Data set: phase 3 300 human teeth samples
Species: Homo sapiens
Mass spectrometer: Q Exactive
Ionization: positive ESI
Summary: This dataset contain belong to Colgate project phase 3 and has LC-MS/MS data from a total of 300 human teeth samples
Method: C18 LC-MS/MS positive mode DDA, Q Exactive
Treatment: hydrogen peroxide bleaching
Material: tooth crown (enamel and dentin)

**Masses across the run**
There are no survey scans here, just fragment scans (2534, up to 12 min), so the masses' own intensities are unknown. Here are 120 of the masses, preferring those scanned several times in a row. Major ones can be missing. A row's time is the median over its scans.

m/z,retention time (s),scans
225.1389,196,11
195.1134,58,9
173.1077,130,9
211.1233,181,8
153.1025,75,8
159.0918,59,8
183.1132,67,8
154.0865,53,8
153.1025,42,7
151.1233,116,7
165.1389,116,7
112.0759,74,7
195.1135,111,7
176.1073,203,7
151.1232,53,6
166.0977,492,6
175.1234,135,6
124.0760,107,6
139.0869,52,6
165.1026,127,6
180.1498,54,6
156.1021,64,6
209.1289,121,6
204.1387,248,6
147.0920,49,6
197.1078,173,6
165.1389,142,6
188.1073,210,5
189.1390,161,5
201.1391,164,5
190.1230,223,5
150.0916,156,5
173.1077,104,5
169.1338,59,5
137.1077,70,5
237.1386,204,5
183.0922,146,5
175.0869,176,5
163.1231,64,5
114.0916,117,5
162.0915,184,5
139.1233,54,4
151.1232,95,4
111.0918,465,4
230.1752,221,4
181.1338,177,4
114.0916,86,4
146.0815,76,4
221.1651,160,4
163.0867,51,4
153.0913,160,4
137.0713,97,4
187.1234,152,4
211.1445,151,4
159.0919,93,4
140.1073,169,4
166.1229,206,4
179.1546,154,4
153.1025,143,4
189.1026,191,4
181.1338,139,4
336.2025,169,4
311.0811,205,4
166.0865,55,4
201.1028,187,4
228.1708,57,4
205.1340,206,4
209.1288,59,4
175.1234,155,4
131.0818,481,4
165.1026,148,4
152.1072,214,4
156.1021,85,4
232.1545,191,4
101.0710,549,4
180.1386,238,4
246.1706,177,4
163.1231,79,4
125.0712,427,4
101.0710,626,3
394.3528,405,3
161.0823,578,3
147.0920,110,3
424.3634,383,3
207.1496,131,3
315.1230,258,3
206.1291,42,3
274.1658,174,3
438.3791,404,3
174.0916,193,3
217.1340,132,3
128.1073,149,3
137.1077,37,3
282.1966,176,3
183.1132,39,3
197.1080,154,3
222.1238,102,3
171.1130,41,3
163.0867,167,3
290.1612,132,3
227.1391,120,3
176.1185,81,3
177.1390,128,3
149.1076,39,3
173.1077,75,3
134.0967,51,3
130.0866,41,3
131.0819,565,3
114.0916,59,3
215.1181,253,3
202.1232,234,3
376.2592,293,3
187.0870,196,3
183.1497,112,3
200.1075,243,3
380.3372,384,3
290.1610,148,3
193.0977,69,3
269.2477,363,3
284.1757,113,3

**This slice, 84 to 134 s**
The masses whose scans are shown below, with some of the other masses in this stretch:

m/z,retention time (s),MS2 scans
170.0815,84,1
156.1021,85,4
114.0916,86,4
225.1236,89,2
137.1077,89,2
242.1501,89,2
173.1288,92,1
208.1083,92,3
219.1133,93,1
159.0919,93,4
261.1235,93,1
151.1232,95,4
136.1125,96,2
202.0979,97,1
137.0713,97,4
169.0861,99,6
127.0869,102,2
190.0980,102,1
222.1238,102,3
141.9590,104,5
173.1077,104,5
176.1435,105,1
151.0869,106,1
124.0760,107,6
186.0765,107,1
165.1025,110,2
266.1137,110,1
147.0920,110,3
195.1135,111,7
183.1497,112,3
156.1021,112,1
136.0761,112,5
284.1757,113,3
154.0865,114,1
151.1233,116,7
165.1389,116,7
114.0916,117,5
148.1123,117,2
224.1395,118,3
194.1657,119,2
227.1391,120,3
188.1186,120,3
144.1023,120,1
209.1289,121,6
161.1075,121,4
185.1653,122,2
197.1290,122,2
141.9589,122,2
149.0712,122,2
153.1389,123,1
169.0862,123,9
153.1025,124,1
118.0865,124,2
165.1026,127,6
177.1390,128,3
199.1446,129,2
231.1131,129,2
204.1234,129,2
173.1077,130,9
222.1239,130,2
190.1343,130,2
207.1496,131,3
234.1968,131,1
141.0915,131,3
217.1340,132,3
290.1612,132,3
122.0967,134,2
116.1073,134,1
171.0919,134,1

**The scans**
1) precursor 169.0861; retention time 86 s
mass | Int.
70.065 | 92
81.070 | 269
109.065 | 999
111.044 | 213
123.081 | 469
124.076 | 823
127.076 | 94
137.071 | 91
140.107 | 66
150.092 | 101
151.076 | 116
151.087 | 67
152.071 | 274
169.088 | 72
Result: C9H13O3+; most likely C9H12O3 as [M+H]+. No structure assigned.
Possible structures for C9H12O3 [M+H]+ (probability):
  3-methyl-2-(3-oxobutyl)-2H-furan-5-one, CC(=O)CCC1OC(=O)C=C1C 0.08
  CC(=O)CCC1=C(C)COC1=O (in silico) 0.03
  not listed 0.89
Peak assignments:
  169.088 precursor
  151.076 C9H11O2+
  127.076 C7H11O2+
  123.081 C8H11O+
  111.044 C6H7O2+
  109.065 C7H9O+
  81.070 C6H9+

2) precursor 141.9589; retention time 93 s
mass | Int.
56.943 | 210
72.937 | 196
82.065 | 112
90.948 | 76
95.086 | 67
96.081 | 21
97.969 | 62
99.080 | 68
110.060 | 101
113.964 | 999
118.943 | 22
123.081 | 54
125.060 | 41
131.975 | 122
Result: Likely iron adduct ion: FeC3H4NO2+.

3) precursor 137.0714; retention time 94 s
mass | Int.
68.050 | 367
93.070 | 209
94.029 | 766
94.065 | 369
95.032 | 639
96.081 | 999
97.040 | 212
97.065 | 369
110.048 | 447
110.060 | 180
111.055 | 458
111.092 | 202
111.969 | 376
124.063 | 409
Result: Tentative composition C7H9N2O+.
Peak assignments:
  124.063 C6H8N2O+•
  111.055 C5H7N2O+
  110.060 C6H8NO+
  110.048 C5H6N2O+•
  97.065 C6H9O+
  94.065 C6H8N+
  94.029 C5H4NO+
  68.050 C4H6N+

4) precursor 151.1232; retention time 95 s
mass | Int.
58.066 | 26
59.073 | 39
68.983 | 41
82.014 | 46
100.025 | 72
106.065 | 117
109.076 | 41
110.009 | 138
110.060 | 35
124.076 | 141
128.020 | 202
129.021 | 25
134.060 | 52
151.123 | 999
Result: Tentative composition C9H15N2+. A better scan would help confirm this.

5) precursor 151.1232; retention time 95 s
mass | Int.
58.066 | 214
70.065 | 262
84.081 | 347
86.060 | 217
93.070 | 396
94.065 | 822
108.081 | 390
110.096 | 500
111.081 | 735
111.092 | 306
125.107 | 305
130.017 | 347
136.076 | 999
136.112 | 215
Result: Tentative composition C9H15N2+.
Peak assignments:
  125.107 C7H13N2+
  111.092 C6H11N2+
  110.096 C7H12N+
  108.081 C7H10N+
  94.065 C6H8N+
  93.070 C7H9+
  84.081 C5H10N+
  70.065 C4H8N+
  58.066 C3H8N+

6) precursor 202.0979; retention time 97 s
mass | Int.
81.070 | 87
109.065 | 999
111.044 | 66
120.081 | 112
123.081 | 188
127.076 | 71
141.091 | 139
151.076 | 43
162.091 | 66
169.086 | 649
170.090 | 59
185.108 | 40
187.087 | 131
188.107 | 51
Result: Small ions: 141.091 C8H13O2+, 127.076 C7H11O2+, 123.081 C8H11O+, 120.081 C8H10N+, 109.065 C7H9O+, 81.070 C6H9+.

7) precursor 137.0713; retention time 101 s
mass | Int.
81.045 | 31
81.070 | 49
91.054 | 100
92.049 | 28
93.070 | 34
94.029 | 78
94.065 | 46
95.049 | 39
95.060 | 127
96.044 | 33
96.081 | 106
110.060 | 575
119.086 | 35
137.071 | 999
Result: The ion is C7H9N2O+.
Peak assignments:
  137.071 precursor
  110.060 C6H8NO+
  96.044 C5H6NO+
  95.060 C5H7N2+
  95.049 C6H7O+
  94.065 C6H8N+
  94.029 C5H4NO+
  92.049 C6H6N+
  81.070 C6H9+
  81.045 C4H5N2+

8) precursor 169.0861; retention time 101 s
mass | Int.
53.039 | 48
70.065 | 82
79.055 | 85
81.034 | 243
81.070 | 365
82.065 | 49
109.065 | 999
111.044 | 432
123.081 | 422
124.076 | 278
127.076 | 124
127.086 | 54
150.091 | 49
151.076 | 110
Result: C9H13O3+; most likely C9H12O3 as [M+H]+. No structure assigned.
Possible structures for C9H12O3 [M+H]+ (probability):
  3-methyl-2-(3-oxobutyl)-2H-furan-5-one, CC(=O)CCC1OC(=O)C=C1C 0.08
  CC(=O)CCC1=C(C)COC1=O (in silico) 0.03
  not listed 0.89
Peak assignments:
  151.076 C9H11O2+
  127.076 C7H11O2+
  123.081 C8H11O+
  111.044 C6H7O2+
  109.065 C7H9O+
  81.070 C6H9+
  81.034 C5H5O+
  79.055 C6H7+
  53.039 C4H5+

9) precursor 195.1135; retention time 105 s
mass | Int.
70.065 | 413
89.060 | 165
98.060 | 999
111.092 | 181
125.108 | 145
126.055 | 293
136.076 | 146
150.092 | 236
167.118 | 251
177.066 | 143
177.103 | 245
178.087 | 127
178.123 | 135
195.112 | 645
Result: The ion is C10H15N2O2+.
Peak assignments:
  195.112 precursor
  178.087 C10H12NO2+
  177.103 C10H13N2O+
  167.118 C9H15N2O+
  150.092 C9H12NO+
  136.076 C8H10NO+
  126.055 C6H8NO2+
  125.108 C7H13N2+
  111.092 C6H11N2+
  98.060 C5H8NO+
  70.065 C4H8N+

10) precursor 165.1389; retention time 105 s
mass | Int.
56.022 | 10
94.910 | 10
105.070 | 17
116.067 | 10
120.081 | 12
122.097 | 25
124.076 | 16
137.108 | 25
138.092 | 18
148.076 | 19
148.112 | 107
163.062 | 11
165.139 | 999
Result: The ion is C10H17N2+.
Peak assignments:
  165.139 precursor
  148.112 C10H14N+
  137.108 C8H13N2+
  122.097 C8H12N+
  120.081 C8H10N+
  105.070 C8H9+

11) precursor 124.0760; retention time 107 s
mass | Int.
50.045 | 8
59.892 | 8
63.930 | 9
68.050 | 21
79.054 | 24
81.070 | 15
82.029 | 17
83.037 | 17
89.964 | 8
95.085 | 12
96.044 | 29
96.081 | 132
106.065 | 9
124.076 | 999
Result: The ion is C7H10NO+.
Possible structures for C7H9NO [M+H]+ (probability):
  N-prop-2-enylfuran-2-amine, C=CCNc1ccco1 0.07
  2-prop-2-enoxy-1H-pyrrole, C=CCOc1ccc[nH]1 0.07
  1-prop-2-enoxypyrrole, C=CCOn1cccc1 0.04
  not listed 0.82
Peak assignments:
  124.076 precursor
  106.065 C7H8N+
  96.081 C6H10N+
  96.044 C5H6NO+
  82.029 C4H4NO+
  81.070 C6H9+
  79.054 C6H7+
  68.050 C4H6N+

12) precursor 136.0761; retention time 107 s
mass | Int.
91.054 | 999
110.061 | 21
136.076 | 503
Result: The ion is C8H10NO+.
Peak assignments:
  136.076 precursor
  91.054 C7H7+

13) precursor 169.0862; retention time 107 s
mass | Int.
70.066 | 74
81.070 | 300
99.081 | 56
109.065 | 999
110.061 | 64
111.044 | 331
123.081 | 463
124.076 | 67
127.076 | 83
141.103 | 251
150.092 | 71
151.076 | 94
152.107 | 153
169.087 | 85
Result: C9H13O3+; most likely C9H12O3 as [M+H]+. No structure assigned.
Possible structures for C9H12O3 [M+H]+ (probability):
  3-methyl-2-(3-oxobutyl)-2H-furan-5-one, CC(=O)CCC1OC(=O)C=C1C 0.40
  3,5-dimethyl-5-(2-oxopropyl)furan-2-one, CC(=O)CC1(C)C=C(C)C(=O)O1 0.10
  CC(=O)CCC1=C(C)COC1=O (in silico) 0.05
  not listed 0.45
Peak assignments:
  169.087 precursor
  151.076 C9H11O2+
  127.076 C7H11O2+
  123.081 C8H11O+
  111.044 C6H7O2+
  109.065 C7H9O+
  99.081 C6H11O+
  81.070 C6H9+

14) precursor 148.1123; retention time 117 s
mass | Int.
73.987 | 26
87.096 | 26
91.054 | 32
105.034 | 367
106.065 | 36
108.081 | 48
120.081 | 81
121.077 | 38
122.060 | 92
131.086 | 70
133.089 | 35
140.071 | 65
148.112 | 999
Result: The ion is C10H14N+.

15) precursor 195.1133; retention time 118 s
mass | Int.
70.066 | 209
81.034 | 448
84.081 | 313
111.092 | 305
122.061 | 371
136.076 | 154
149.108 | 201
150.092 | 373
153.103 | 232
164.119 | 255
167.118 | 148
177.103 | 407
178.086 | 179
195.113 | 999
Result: C10H15N2O2+; most likely C10H14N2O2 as [M+H]+. No structure assigned.
Peak assignments:
  195.113 precursor
  178.086 C10H12NO2+
  177.103 C10H13N2O+
  167.118 C9H15N2O+
  153.103 C8H13N2O+
  150.092 C9H12NO+
  149.108 C9H13N2+
  136.076 C8H10NO+
  122.061 C7H8NO+
  111.092 C6H11N2+
  84.081 C5H10N+
  81.034 C5H5O+
  70.066 C4H8N+

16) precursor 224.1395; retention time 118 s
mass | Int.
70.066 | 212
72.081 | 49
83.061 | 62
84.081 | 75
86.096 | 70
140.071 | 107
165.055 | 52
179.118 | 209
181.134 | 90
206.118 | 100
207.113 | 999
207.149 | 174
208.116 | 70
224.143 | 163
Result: The ion is C11H18N3O2+.
Peak assignments:
  207.113 C11H15N2O2+
  181.134 C10H17N2O+
  179.118 C10H15N2O+
  140.071 C7H10NO2+
  86.096 C5H12N+
  84.081 C5H10N+
  83.061 C4H7N2+
  72.081 C4H10N+
  70.066 C4H8N+

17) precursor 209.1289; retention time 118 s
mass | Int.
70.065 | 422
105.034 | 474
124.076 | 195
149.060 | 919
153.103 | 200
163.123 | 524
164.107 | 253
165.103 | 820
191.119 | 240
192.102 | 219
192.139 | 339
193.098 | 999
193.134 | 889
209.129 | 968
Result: The ion is C11H17N2O2+.
Peak assignments:
  209.129 precursor
  193.098 C10H13N2O2+
  192.102 C11H14NO2+
  191.119 C11H15N2O+
  165.103 C9H13N2O+
  164.107 C10H14NO+
  163.123 C10H15N2+
  153.103 C8H13N2O+
  149.060 C9H9O2+
  124.076 C7H10NO+
  105.034 C7H5O+
  70.065 C4H8N+

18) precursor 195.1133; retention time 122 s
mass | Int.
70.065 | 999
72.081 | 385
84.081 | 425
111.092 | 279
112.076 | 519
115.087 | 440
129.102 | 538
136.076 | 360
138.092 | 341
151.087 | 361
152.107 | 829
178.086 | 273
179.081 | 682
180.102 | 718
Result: C10H15N2O2+; most likely C10H14N2O2 as [M+H]+. No structure assigned.
Peak assignments:
  178.086 C10H12NO2+
  152.107 C9H14NO+
  151.087 C8H11N2O+
  138.092 C8H12NO+
  136.076 C8H10NO+
  129.102 C6H13N2O+
  115.087 C5H11N2O+
  112.076 C6H10NO+
  111.092 C6H11N2+
  84.081 C5H10N+
  72.081 C4H10N+
  70.065 C4H8N+

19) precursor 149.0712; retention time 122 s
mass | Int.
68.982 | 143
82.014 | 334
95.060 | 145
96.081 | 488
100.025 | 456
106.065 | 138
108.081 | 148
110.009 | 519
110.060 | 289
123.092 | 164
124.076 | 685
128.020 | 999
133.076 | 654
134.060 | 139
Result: The ion is C8H9N2O+. A better scan would help confirm this. Some main peaks are unassigned, so the spectrum may be mixed.

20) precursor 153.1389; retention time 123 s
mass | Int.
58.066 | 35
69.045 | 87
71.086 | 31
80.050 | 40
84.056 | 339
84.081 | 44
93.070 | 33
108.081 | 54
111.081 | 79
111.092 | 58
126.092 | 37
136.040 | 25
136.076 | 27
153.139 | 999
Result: Tentative composition C9H17N2+. A better scan would help confirm this.

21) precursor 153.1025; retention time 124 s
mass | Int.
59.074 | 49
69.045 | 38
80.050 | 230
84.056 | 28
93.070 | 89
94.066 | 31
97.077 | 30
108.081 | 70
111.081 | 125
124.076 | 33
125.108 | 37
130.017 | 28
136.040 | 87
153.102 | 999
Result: C8H13N2O+; most likely C8H12N2O as [M+H]+. No structure assigned.
Peak assignments:
  153.102 precursor
  125.108 C7H13N2+
  124.076 C7H10NO+
  111.081 C7H11O+
  108.081 C7H10N+
  97.077 C5H9N2+
  94.066 C6H8N+
  93.070 C7H9+
  80.050 C5H6N+
  69.045 C3H5N2+

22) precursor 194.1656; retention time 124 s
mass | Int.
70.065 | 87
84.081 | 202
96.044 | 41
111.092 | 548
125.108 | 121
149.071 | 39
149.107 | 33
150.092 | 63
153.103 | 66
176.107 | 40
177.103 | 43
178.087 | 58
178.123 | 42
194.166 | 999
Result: Tentative composition C11H20N3+.
Peak assignments:
  194.166 precursor
  149.107 C9H13N2+
  125.108 C7H13N2+
  111.092 C6H11N2+
  84.081 C5H10N+
  70.065 C4H8N+

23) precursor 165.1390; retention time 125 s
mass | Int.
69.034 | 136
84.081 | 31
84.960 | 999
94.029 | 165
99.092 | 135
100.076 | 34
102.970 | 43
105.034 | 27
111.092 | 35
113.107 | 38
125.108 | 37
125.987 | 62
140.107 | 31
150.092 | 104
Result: Tentative composition C10H17N2+. A better scan would help confirm this. Some main peaks are unassigned, so the spectrum may be mixed.

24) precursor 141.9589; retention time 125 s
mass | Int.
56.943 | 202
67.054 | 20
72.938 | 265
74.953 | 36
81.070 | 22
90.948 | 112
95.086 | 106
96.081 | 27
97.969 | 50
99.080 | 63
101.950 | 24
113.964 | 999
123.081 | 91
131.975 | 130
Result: Likely iron adduct ion: FeC3H4NO2+.

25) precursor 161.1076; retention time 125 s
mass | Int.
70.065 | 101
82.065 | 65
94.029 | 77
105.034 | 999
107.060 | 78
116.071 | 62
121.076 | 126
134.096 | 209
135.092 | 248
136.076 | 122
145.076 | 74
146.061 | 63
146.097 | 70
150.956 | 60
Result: Tentative composition C10H13N2+. Some main peaks are unassigned, so the spectrum may be mixed.

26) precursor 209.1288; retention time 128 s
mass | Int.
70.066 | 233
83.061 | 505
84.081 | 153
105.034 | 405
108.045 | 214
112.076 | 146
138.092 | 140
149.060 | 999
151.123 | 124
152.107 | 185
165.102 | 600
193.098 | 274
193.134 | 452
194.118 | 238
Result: The ion is C11H17N2O2+. A better scan would help confirm this.
Peak assignments:
  193.098 C10H13N2O2+
  165.102 C9H13N2O+
  152.107 C9H14NO+
  151.123 C9H15N2+
  149.060 C9H9O2+
  138.092 C8H12NO+
  112.076 C6H10NO+
  108.045 C6H6NO+
  105.034 C7H5O+
  84.081 C5H10N+
  83.061 C4H7N2+
  70.066 C4H8N+

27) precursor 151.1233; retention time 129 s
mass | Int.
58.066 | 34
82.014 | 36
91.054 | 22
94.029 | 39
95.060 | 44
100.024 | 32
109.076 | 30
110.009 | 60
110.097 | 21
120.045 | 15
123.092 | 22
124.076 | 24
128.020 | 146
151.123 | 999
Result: The ion is C9H15N2+. A better scan would help confirm this.

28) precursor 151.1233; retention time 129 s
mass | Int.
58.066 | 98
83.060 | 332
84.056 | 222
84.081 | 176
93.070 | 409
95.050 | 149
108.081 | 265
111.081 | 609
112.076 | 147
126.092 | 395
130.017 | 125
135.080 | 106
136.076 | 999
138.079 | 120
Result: The ion is C9H15N2+. A better scan would help confirm this. Some main peaks are unassigned, so the spectrum may be mixed.

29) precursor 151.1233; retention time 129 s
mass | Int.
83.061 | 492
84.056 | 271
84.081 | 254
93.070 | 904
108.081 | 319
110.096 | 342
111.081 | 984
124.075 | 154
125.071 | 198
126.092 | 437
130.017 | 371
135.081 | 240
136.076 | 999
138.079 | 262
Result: The ion is C9H15N2+. A better scan would help confirm this. Some main peaks are unassigned, so the spectrum may be mixed.

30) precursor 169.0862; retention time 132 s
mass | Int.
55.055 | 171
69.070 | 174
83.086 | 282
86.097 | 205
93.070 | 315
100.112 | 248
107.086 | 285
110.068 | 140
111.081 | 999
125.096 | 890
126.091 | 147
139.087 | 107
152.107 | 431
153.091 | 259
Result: Precursor loses CO2 to 125.096, C3H2O3 to 83.086. Small ions: 153.091 C9H13O2+, 139.087 C7H11N2O+, 125.096 C8H13O+, 111.081 C7H11O+, 107.086 C8H11+, 93.070 C7H9+, 83.086 C6H11+, 69.070 C5H9+, 55.055 C4H7+.

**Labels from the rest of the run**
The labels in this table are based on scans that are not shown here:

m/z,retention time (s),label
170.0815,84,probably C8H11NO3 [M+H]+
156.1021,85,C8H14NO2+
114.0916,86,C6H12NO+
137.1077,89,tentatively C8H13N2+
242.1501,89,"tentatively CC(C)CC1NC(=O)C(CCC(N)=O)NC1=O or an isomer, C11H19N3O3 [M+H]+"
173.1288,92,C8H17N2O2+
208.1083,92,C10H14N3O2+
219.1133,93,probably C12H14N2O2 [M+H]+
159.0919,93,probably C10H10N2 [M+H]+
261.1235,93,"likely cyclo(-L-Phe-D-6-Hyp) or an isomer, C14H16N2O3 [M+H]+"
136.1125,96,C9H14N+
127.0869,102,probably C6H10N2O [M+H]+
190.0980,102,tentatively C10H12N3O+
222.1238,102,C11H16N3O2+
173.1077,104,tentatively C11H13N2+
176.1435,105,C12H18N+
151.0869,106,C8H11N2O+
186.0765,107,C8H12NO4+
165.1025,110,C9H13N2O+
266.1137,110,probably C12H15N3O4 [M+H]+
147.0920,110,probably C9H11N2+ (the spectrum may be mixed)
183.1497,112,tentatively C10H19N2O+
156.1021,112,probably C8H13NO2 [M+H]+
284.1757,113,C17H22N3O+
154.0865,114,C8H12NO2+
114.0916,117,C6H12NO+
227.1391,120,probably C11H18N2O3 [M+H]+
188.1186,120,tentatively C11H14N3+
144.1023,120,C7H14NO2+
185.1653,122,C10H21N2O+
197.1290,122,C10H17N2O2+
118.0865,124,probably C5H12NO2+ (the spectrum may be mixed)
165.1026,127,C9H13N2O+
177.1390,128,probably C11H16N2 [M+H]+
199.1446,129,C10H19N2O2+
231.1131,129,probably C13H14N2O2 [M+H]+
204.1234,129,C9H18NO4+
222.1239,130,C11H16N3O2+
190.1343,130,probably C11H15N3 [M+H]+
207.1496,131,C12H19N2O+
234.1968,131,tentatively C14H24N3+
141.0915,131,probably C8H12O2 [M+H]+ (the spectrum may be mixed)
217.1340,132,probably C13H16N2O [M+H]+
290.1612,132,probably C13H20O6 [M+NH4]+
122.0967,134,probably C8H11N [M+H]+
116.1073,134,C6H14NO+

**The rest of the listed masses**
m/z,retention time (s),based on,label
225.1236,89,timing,probably [M+H-NH3]+ of the molecule that gives 242.1501 (tentatively CC(C)CC1NC(=O)C(CCC(N)=O)NC1=O or an isomer)
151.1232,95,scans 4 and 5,tentatively C9H15N2+
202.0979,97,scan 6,not assigned
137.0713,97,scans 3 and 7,tentatively C7H9N2O+
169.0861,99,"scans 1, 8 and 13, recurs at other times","probably C9H12O3 [M+H]+ (perhaps background, or a peak's tail)"
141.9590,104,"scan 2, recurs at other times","probably an iron adduct ion (perhaps background, or a peak's tail)"
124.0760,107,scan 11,C7H10NO+
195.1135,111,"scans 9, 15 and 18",probably C10H14N2O2 [M+H]+
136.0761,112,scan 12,C8H10NO+
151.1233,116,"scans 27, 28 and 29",probably C9H15N2+
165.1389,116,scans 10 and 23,C10H17N2+
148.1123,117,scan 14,probably C10H14N+
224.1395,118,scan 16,C11H18N3O2+
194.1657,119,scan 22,tentatively C11H20N3+
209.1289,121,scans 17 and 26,C11H17N2O2+
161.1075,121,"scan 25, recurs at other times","tentatively C10H13N2+ (the spectrum may be mixed) (perhaps background, or a peak's tail)"
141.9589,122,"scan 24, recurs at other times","probably an iron adduct ion (perhaps background, or a peak's tail)"
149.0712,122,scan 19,probably C8H9N2O+ (the spectrum may be mixed)
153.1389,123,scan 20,tentatively C9H17N2+
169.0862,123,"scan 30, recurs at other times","not assigned (perhaps background, or a peak's tail)"
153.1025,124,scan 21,probably C8H12N2O [M+H]+
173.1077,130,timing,probably [M+H-NH3]+ of the molecule that gives 190.1343 (C11H15N3)
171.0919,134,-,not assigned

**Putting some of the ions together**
- At 89 s, 2 masses probably come from one molecule, tentatively CC(C)CC1NC(=O)C(CCC(N)=O)NC1=O or an isomer (C11H19N3O3): 242.1501 [M+H]+ and 225.1236 [M+H-NH3]+.
- At 130 s, 2 masses probably come from one molecule, C11H15N3: 190.1343 [M+H]+ and 173.1077 [M+H-NH3]+.